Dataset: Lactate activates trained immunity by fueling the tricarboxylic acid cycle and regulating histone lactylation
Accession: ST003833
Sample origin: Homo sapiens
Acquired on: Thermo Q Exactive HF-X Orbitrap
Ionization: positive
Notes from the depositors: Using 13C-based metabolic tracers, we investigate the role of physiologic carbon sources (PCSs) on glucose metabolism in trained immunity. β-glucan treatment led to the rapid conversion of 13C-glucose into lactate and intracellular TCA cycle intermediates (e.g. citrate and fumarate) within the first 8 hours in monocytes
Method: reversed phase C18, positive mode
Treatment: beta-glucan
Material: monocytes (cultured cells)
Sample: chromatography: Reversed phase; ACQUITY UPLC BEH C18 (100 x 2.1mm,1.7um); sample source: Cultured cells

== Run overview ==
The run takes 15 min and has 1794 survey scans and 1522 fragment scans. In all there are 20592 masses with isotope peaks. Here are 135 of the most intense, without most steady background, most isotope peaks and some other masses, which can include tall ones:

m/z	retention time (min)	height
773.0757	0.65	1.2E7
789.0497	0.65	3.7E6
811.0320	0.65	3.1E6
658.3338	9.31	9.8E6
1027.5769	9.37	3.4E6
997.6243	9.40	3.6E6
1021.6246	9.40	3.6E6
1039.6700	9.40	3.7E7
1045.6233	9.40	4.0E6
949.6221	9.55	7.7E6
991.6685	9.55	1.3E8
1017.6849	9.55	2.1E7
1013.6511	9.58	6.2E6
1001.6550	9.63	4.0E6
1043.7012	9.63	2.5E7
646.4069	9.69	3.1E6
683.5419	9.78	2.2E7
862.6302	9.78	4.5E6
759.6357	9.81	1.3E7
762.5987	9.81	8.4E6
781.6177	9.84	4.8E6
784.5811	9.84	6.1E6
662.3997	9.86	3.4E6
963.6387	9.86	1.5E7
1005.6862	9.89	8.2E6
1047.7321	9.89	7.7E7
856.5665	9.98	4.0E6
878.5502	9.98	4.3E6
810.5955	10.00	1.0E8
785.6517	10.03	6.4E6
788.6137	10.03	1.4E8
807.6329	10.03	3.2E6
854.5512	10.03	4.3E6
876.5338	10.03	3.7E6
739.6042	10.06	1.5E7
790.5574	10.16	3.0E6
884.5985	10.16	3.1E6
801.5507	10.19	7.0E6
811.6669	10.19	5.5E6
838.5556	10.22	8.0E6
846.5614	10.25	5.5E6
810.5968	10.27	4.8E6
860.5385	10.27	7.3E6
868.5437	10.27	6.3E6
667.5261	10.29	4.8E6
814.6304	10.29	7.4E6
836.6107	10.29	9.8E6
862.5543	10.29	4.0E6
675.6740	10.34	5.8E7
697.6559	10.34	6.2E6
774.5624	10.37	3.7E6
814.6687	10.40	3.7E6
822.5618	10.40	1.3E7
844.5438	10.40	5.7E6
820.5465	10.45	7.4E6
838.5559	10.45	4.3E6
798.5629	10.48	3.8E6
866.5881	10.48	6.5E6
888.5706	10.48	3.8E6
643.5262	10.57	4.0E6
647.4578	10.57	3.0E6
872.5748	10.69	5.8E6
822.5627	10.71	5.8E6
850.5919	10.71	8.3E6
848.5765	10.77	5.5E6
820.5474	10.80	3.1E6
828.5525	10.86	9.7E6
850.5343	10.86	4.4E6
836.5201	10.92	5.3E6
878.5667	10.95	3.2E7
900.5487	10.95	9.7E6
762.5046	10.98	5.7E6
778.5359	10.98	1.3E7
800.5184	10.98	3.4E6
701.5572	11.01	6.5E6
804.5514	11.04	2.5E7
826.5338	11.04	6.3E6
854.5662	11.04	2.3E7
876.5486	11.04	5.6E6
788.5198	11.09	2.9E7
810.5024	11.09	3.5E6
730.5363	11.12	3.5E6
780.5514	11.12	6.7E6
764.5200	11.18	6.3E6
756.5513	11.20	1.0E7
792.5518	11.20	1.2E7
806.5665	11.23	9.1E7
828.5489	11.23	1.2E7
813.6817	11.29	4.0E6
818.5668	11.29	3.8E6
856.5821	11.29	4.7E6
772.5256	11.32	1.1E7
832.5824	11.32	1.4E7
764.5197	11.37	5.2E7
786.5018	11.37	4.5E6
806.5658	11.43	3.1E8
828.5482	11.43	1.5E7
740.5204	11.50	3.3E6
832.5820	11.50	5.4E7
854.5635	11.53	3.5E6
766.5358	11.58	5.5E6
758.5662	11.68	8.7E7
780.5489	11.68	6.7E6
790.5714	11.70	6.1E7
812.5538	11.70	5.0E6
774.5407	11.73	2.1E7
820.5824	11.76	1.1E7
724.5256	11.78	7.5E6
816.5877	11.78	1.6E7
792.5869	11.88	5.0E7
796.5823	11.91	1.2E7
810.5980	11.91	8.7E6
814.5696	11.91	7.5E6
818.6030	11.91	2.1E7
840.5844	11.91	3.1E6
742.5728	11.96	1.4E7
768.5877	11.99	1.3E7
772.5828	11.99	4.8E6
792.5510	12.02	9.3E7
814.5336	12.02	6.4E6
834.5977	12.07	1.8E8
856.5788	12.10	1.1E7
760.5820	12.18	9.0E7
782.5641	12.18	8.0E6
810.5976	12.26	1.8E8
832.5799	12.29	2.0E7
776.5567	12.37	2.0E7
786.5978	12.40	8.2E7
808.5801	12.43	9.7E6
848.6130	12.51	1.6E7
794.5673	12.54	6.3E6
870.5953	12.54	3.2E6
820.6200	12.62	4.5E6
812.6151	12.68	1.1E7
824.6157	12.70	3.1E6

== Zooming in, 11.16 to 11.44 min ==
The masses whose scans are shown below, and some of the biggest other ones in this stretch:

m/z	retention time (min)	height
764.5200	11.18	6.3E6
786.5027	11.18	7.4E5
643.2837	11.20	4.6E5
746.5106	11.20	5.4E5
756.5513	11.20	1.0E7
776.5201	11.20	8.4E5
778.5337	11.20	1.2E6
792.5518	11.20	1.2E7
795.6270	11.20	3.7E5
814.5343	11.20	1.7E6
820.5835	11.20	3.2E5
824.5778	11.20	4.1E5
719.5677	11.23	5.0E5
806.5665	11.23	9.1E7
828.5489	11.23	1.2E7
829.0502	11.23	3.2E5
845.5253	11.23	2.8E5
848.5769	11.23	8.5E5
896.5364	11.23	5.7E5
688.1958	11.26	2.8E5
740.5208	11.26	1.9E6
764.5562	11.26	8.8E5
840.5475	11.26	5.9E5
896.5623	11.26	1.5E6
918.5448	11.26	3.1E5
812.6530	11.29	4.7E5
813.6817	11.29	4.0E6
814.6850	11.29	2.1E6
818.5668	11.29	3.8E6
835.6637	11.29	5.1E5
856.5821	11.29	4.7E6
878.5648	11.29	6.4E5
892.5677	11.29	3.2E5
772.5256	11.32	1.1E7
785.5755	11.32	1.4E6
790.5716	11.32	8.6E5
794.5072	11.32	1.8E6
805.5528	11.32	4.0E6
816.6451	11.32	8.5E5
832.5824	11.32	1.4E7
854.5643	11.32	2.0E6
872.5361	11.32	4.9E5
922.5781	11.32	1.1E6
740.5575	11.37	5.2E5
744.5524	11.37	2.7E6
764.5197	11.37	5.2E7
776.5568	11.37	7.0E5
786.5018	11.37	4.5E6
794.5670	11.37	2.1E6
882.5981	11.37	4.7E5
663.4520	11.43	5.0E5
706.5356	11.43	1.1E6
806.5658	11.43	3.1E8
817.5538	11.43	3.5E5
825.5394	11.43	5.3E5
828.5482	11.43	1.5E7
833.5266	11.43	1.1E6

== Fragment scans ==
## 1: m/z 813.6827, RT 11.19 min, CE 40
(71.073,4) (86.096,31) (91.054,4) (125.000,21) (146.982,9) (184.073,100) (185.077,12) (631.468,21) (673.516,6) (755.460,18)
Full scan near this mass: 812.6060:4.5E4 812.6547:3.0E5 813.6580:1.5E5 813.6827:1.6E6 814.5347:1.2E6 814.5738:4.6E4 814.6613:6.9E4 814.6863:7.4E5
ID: [M+H]+ of SM 42:2;O2, C47H93N2O6P. Confidence 0.96.
Fragment ions:
  86.096 = C5H12N+
  91.054 = C7H7+

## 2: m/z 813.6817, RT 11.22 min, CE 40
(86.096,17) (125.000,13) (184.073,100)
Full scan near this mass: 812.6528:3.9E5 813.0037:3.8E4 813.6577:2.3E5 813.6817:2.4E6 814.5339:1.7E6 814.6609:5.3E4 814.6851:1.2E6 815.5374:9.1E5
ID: Lipid: SM 42:2;O2 (C47H93N2O6P, [M+H]+). Sum composition; the individual chains are not resolved.
Fragment ions:
  86.096 = C5H12N+

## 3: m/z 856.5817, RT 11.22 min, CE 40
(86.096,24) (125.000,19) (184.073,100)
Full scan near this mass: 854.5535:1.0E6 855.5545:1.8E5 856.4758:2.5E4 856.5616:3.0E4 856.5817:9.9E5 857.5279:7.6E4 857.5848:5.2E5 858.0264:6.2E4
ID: [M+H]+ of PC 42:9, C50H82NO8P (rule-based lipid annotation). Sum composition; the individual chains are not resolved.
Fragment ions:
  86.096 = C5H12N+

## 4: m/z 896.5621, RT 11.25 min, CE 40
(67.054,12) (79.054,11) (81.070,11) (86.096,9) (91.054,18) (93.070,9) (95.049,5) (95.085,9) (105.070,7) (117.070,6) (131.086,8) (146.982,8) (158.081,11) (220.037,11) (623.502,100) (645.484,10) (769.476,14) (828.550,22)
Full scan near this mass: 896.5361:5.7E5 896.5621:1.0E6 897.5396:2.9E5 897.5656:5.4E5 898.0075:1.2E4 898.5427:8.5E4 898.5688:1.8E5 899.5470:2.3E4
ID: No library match. No formula scored well. Low-mass fragments fit 158.081 C7H12NO3+, 131.086 C10H11+, 117.070 C9H9+, 105.070 C8H9+, 95.085 C7H11+, 95.049 C6H7O+, 93.070 C7H9+, 91.054 C7H7+, 86.096 C5H12N+, 81.070 C6H9+, 79.054 C6H7+, 67.054 C5H7+. Commonly read as 91.054 (benzyl or tropylium), though other structures fit.

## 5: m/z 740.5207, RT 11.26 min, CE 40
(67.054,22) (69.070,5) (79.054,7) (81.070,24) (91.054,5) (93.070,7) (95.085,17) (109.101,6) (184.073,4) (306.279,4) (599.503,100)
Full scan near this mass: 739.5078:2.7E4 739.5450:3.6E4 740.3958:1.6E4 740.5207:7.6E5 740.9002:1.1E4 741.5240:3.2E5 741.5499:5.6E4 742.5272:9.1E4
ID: Level 3: PE 36:4 | C41H74NO8P | [M+H]+.
Fragment ions:
  67.054 = C5H7+
  69.070 = C5H9+
  79.054 = C6H7+
  81.070 = C6H9+
  91.054 = C7H7+
  93.070 = C7H9+
  95.085 = C7H11+
  109.101 = C8H13+
  306.279 = C20H36NO+
  599.503 = C39H67O4+ (loss of C2H8NO4P)

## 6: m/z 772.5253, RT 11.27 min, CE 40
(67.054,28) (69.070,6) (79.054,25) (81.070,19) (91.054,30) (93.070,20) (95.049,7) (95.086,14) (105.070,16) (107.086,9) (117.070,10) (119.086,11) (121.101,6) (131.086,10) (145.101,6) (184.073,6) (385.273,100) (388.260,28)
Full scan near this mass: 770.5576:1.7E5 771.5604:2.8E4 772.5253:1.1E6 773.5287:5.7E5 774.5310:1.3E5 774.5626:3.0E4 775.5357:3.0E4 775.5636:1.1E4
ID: C45H74NO7P, [M+H]+: PE O-40:9 or an isomer (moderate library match).
Fragment ions:
  79.054 = C6H7+
  81.070 = C6H9+
  91.054 = C7H7+
  93.070 = C7H9+
  95.086 = C7H11+
  105.070 = C8H9+
  107.086 = C8H11+
  117.070 = C9H9+
  119.086 = C9H11+
  121.101 = C9H13+
  131.086 = C10H11+
  145.101 = C11H13+
  388.260 = C20H39NO4P+

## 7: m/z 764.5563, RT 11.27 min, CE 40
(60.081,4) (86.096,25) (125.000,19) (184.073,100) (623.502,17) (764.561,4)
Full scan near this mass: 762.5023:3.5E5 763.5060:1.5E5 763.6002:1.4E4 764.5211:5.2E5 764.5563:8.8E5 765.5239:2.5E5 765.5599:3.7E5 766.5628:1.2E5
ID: [M+H]+ of PC O-36:6, C44H78NO7P (rule-based lipid annotation). Sum composition; the individual chains are not resolved.
Fragment ions:
  60.081 = C3H10N+
  86.096 = C5H12N+
  764.561 = C44H79NO7P+ (precursor)

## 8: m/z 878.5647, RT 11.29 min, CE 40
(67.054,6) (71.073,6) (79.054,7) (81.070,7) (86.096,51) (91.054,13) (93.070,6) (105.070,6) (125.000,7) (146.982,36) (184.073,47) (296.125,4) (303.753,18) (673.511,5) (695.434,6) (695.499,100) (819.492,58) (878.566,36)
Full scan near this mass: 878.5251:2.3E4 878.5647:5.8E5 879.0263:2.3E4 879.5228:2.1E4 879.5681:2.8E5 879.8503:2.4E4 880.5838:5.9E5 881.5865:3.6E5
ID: Comes out with scan 3, and together they fit one molecule, C50H82NO8P, as [M+H]+ there and [M+Na]+ here. That would make the ion C50H82NNaO8P+.
Fragment ions:
  67.054 = C5H7+
  79.054 = C6H7+
  81.070 = C6H9+
  86.096 = C5H12N+
  91.054 = C7H7+
  93.070 = C7H9+
  105.070 = C8H9+
  146.982 = C2H5NaO4P+
  819.492 = C47H73NaO8P+ (loss of C3H9N)
  878.566 = C50H82NNaO8P+ (precursor)

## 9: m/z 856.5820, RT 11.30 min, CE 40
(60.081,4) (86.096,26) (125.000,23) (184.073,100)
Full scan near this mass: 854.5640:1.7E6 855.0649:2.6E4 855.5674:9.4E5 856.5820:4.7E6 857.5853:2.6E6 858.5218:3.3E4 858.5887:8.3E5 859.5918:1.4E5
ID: Fragments are those of a phosphatidylcholine. Mass fits PC 42:9, C50H82NO8P, as [M+H]+. Sum composition; the individual chains are not resolved.
Fragment ions:
  60.081 = C3H10N+
  86.096 = C5H12N+

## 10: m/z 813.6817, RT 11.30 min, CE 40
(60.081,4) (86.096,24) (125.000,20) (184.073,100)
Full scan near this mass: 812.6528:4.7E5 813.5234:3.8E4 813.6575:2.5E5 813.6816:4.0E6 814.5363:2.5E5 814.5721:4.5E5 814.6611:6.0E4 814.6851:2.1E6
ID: SM 42:2;O2, C47H93N2O6P, [M+H]+; sphingomyelin by its class-specific fragments. Sum composition; the individual chains are not resolved.
Fragment ions:
  60.081 = C3H10N+
  86.096 = C5H12N+

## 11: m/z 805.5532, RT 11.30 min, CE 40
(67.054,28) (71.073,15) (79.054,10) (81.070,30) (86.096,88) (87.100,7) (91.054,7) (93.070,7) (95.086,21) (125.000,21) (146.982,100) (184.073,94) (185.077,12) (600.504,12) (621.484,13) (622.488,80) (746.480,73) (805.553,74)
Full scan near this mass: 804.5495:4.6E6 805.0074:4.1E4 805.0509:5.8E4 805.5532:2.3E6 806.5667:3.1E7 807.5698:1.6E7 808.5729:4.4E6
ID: Composition C44H80NNaO8P+; not identified further. The selected precursor is its M+1 isotope peak. Confidence 0.98.

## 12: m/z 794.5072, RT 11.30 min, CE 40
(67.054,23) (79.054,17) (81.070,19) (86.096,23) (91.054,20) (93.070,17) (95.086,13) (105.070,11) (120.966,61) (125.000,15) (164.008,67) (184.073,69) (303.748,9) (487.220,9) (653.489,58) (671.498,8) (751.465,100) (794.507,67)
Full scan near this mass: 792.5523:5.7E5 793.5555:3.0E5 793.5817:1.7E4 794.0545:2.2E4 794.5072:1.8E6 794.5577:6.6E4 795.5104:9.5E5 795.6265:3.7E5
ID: Comes out with scan 6, and together they fit one molecule, C45H74NO7P, as [M+H]+ there and [M+Na]+ here. So this ion is probably C45H74NNaO7P+.
Fragment ions:
  67.054 = C5H7+
  79.054 = C6H7+
  81.070 = C6H9+
  86.096 = C5H12N+
  91.054 = C7H7+
  93.070 = C7H9+
  95.086 = C7H11+
  105.070 = C8H9+
  164.008 = C2H8NNaO4P+
  487.220 = C25H37NaO6P+
  751.465 = C43H69NaO7P+ (loss of C2H5N)
  794.507 = C45H74NNaO7P+ (precursor)

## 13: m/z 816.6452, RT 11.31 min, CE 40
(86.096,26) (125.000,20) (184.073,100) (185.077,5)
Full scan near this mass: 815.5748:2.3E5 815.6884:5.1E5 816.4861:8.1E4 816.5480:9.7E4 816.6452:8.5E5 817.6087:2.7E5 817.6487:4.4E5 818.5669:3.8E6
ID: Fragments are those of a phosphatidylcholine. Mass fits PC 38:1, C46H90NO8P, as [M+H]+.
Fragment ions:
  86.096 = C5H12N+

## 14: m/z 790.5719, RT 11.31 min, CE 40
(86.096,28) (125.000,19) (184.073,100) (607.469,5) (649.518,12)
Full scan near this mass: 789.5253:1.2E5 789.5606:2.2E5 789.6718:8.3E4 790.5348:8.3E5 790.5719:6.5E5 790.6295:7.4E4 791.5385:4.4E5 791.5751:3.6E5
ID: [M+H]+ of PC O-38:7, C46H80NO7P. Confidence 0.95.
Fragment ions:
  86.096 = C5H12N+

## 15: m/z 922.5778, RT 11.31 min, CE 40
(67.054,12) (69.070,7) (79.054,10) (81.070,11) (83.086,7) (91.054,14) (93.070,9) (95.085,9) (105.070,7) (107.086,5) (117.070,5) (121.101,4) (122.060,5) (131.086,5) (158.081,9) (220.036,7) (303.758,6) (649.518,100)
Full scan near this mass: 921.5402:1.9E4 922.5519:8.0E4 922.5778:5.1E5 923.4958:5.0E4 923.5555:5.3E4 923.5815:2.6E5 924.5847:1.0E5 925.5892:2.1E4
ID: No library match. No formula scored well. Low-mass fragments fit 158.081 C7H12NO3+, 131.086 C10H11+, 117.070 C9H9+, 107.086 C8H11+, 105.070 C8H9+, 95.085 C7H11+, 93.070 C7H9+, 91.054 C7H7+, 83.086 C6H11+, 81.070 C6H9+, 79.054 C6H7+, 69.070 C5H9+, 67.054 C5H7+.

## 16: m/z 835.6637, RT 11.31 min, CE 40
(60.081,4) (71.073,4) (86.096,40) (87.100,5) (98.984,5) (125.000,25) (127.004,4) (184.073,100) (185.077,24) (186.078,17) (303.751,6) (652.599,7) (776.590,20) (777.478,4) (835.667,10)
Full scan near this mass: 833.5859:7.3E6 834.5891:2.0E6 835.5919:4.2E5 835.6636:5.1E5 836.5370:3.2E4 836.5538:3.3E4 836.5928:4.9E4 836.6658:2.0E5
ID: Comes out with scan 1, and together they fit one molecule, C47H93N2O6P, as [M+H]+ there and [M+Na]+ here. So this ion is probably C47H93N2NaO6P+.
Fragment ions:
  60.081 = C3H10N+
  86.096 = C5H12N+
  652.599 = C42H79NNaO2+ (loss of C5H14NO4P)
  776.590 = C44H84NNaO6P+ (loss of C3H9N)
  835.667 = C47H93N2NaO6P+ (precursor)

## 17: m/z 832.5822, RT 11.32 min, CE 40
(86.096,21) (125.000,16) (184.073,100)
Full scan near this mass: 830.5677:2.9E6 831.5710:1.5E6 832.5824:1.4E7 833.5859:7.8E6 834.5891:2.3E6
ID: Fragments are those of a phosphatidylcholine. Mass fits PC 40:7, C48H82NO8P, as [M+H]+.
Fragment ions:
  86.096 = C5H12N+

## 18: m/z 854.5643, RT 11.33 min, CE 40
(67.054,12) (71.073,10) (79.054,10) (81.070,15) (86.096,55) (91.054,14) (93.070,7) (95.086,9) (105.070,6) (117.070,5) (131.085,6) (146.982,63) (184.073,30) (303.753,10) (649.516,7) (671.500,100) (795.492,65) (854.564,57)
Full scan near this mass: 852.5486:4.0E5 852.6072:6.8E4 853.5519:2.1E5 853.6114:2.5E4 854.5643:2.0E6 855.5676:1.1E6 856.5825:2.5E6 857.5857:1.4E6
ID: Comes out with scan 17, and the two masses fit one molecule, C48H82NO8P, as [M+H]+ there and [M+Na]+ here. The ion is then C48H82NNaO8P+.
Fragment ions:
  67.054 = C5H7+
  79.054 = C6H7+
  81.070 = C6H9+
  86.096 = C5H12N+
  91.054 = C7H7+
  93.070 = C7H9+
  95.086 = C7H11+
  105.070 = C8H9+
  117.070 = C9H9+
  131.085 = C10H11+
  146.982 = C2H5NaO4P+
  795.492 = C45H73NaO8P+ (loss of C3H9N)
  854.564 = C48H82NNaO8P+ (precursor)

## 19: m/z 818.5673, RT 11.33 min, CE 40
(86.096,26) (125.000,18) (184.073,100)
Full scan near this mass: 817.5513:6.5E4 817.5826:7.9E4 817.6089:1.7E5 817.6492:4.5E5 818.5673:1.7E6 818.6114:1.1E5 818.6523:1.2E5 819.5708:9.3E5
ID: Composition C47H81NO8P+; not identified further. Confidence 0.94. Class: Glycerophospholipids.
Fragment ions:
  86.096 = C5H12N+

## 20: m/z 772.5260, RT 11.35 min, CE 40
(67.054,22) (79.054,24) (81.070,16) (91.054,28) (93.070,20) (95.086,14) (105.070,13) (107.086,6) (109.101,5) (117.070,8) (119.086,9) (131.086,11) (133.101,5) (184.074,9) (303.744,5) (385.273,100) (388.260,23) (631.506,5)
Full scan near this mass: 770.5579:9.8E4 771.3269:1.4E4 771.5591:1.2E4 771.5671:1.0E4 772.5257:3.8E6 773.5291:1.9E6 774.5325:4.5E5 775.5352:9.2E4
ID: C45H74NO7P, [M+H]+: PE O-40:9 or an isomer (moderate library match).
Fragment ions:
  79.054 = C6H7+
  81.070 = C6H9+
  91.054 = C7H7+
  93.070 = C7H9+
  95.086 = C7H11+
  105.070 = C8H9+
  107.086 = C8H11+
  109.101 = C8H13+
  117.070 = C9H9+
  119.086 = C9H11+
  131.086 = C10H11+
  133.101 = C10H13+
  388.260 = C20H39NO4P+

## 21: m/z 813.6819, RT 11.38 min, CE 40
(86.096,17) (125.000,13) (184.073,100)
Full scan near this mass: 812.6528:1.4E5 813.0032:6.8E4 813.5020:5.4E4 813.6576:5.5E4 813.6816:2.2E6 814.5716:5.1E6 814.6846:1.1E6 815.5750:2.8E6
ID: Level 3: SM 42:2;O2 | C47H93N2O6P | [M+H]+. Only the total of carbons and double bonds is known.
Fragment ions:
  86.096 = C5H12N+

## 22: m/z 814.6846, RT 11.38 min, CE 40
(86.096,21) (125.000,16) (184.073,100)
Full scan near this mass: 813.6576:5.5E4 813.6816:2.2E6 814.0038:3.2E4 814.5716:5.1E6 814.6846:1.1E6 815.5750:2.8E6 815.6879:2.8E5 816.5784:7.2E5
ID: [M+H]+ of SM 42:2;O2, C47H93N2O6P. The selected precursor is its M+1 isotope peak. Confidence 0.93. The spectrum may be mixed.

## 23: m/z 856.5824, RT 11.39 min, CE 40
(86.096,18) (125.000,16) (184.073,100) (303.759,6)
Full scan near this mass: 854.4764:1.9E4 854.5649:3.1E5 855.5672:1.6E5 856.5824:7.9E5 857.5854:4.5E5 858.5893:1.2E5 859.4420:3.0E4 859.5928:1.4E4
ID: Lipid: PC 42:9 (C50H82NO8P, [M+H]+).
Fragment ions:
  86.096 = C5H12N+

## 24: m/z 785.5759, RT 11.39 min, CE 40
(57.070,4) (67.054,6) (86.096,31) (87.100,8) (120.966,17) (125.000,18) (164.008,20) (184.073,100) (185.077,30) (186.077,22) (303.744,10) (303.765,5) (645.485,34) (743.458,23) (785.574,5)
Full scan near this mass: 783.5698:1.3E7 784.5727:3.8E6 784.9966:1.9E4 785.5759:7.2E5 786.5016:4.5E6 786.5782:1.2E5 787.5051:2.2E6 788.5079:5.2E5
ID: Best ion formula, uncertain: C43H82N2O8P+.
Fragment ions:
  57.070 = C4H9+
  67.054 = C5H7+
  86.096 = C5H12N+
  645.485 = C36H70O7P+ (loss of C7H12N2O)
  785.574 = C43H82N2O8P+ (precursor)

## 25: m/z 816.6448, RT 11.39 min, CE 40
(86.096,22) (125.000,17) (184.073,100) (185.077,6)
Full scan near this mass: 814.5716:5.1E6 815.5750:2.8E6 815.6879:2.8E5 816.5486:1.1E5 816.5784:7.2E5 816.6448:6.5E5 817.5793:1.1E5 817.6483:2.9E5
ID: [M+H]+ of PC 38:1, C46H90NO8P. Confidence 0.99.
Fragment ions:
  86.096 = C5H12N+

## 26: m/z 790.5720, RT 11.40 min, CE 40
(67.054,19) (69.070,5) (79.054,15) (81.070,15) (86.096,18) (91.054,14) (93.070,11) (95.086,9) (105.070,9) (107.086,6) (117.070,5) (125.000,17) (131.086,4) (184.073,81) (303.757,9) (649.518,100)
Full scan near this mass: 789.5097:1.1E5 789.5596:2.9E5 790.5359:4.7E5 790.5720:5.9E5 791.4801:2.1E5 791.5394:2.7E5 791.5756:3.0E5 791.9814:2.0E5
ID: Likely the lipid PC O-38:7 (C46H80NO7P, [M+H]+). This scan alone may not settle the call. Confidence 0.87. The spectrum may be mixed.
Fragment ions:
  67.054 = C5H7+
  69.070 = C5H9+
  79.054 = C6H7+
  81.070 = C6H9+
  86.096 = C5H12N+
  91.054 = C7H7+
  93.070 = C7H9+
  95.086 = C7H11+
  105.070 = C8H9+
  107.086 = C8H11+
  117.070 = C9H9+
  131.086 = C10H11+

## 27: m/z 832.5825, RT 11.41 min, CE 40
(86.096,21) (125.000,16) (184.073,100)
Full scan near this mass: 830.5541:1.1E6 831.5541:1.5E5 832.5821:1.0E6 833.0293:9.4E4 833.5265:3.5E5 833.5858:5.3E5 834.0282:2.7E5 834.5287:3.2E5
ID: [M+H]+ of PC 40:7, C48H82NO8P (rule-based lipid annotation). Only the total of carbons and double bonds is known.
Fragment ions:
  86.096 = C5H12N+

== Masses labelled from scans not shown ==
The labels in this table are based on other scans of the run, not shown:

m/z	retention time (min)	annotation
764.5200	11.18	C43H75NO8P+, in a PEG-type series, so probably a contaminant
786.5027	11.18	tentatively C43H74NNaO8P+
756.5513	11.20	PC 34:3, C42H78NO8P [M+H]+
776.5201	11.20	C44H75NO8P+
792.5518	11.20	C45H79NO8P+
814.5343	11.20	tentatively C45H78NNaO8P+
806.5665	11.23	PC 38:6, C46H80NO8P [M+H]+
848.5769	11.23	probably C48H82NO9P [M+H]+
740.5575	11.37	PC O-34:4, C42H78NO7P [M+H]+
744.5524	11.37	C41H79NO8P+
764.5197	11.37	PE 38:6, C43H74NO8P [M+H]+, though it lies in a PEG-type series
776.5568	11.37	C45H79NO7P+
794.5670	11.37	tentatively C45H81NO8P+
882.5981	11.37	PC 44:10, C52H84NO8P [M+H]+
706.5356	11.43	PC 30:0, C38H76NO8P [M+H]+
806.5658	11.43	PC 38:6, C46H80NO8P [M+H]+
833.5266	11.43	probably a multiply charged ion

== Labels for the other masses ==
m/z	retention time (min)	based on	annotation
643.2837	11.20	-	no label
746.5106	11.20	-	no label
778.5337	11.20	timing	probably [M+Na]+ of the molecule that gives 756.5513 (PC 34:3)
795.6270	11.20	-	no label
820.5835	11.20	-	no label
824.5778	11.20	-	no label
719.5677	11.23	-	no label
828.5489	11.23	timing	probably [M+Na]+ of the molecule that gives 806.5665 (PC 38:6)
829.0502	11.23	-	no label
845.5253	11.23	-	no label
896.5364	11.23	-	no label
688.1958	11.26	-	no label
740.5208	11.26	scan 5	PE 36:4, C41H74NO8P [M+H]+
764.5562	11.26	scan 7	PC O-36:6, C44H78NO7P [M+H]+
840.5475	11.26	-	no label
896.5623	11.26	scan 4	no label
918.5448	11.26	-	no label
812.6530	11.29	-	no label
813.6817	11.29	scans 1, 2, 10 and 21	SM 42:2;O2, C47H93N2O6P [M+H]+
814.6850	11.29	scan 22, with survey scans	probably an isotope peak of 813.6817
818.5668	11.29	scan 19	C47H81NO8P+
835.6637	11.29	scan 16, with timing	probably [M+Na]+ of the molecule that gives 813.6817 (SM 42:2;O2)
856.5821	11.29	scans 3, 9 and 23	PC 42:9, C50H82NO8P [M+H]+
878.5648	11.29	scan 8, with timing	probably [M+Na]+ of the molecule that gives 856.5821 (PC 42:9)
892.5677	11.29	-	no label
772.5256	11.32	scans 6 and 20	tentatively PE O-40:9 or an isomer, C45H74NO7P [M+H]+
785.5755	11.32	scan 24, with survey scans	probably an isotope peak of 782.5665, and not the ion that its scan alone suggests
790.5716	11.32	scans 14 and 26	PC O-38:7, C46H80NO7P [M+H]+
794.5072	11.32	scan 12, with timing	probably [M+Na]+ of the molecule that gives 772.5256 (tentatively PE O-40:9 or an isomer)
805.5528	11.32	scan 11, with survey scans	probably an isotope peak of 804.5493
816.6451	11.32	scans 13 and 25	PC 38:1, C46H90NO8P [M+H]+
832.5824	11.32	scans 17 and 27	PC 40:7, C48H82NO8P [M+H]+
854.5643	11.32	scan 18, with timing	probably [M+Na]+ of the molecule that gives 832.5824 (PC 40:7)
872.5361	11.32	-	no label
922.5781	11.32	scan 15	no label
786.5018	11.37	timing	probably [M+Na]+ of the molecule that gives 764.5197 (PE 38:6), though it lies in a PEG-type series
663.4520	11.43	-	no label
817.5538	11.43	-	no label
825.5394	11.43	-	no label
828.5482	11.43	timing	probably [M+Na]+ of the molecule that gives 806.5658 (PC 38:6)

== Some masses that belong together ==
- At 11.20 min, 2 masses probably come from one molecule, PC 34:3 (C42H78NO8P): 756.5513 [M+H]+ and 778.5337 [M+Na]+.
- At 11.23 min, 2 masses probably come from one molecule, PC 38:6 (C46H80NO8P): 806.5665 [M+H]+ and 828.5489 [M+Na]+.
- At 11.29 min, 2 masses probably come from one molecule, PC 42:9 (C50H82NO8P): 856.5821 [M+H]+ and 878.5648 [M+Na]+.
- At 11.29 min, 2 masses probably come from one molecule, SM 42:2;O2 (C47H93N2O6P): 813.6817 [M+H]+ and 835.6637 [M+Na]+.
- At 11.32 min, 2 masses probably come from one molecule, PC 40:7 (C48H82NO8P): 832.5824 [M+H]+ and 854.5643 [M+Na]+.
- At 11.32 min, 2 masses probably come from one molecule, tentatively PE O-40:9 or an isomer (C45H74NO7P): 772.5256 [M+H]+ and 794.5072 [M+Na]+.
- At 11.37 min, 2 masses probably come from one molecule, PE 38:6 (C43H74NO8P), though it lies in a PEG-type series: 764.5197 [M+H]+ and 786.5018 [M+Na]+.
- At 11.43 min, 2 masses probably come from one molecule, PC 38:6 (C46H80NO8P): 806.5658 [M+H]+ and 828.5482 [M+Na]+.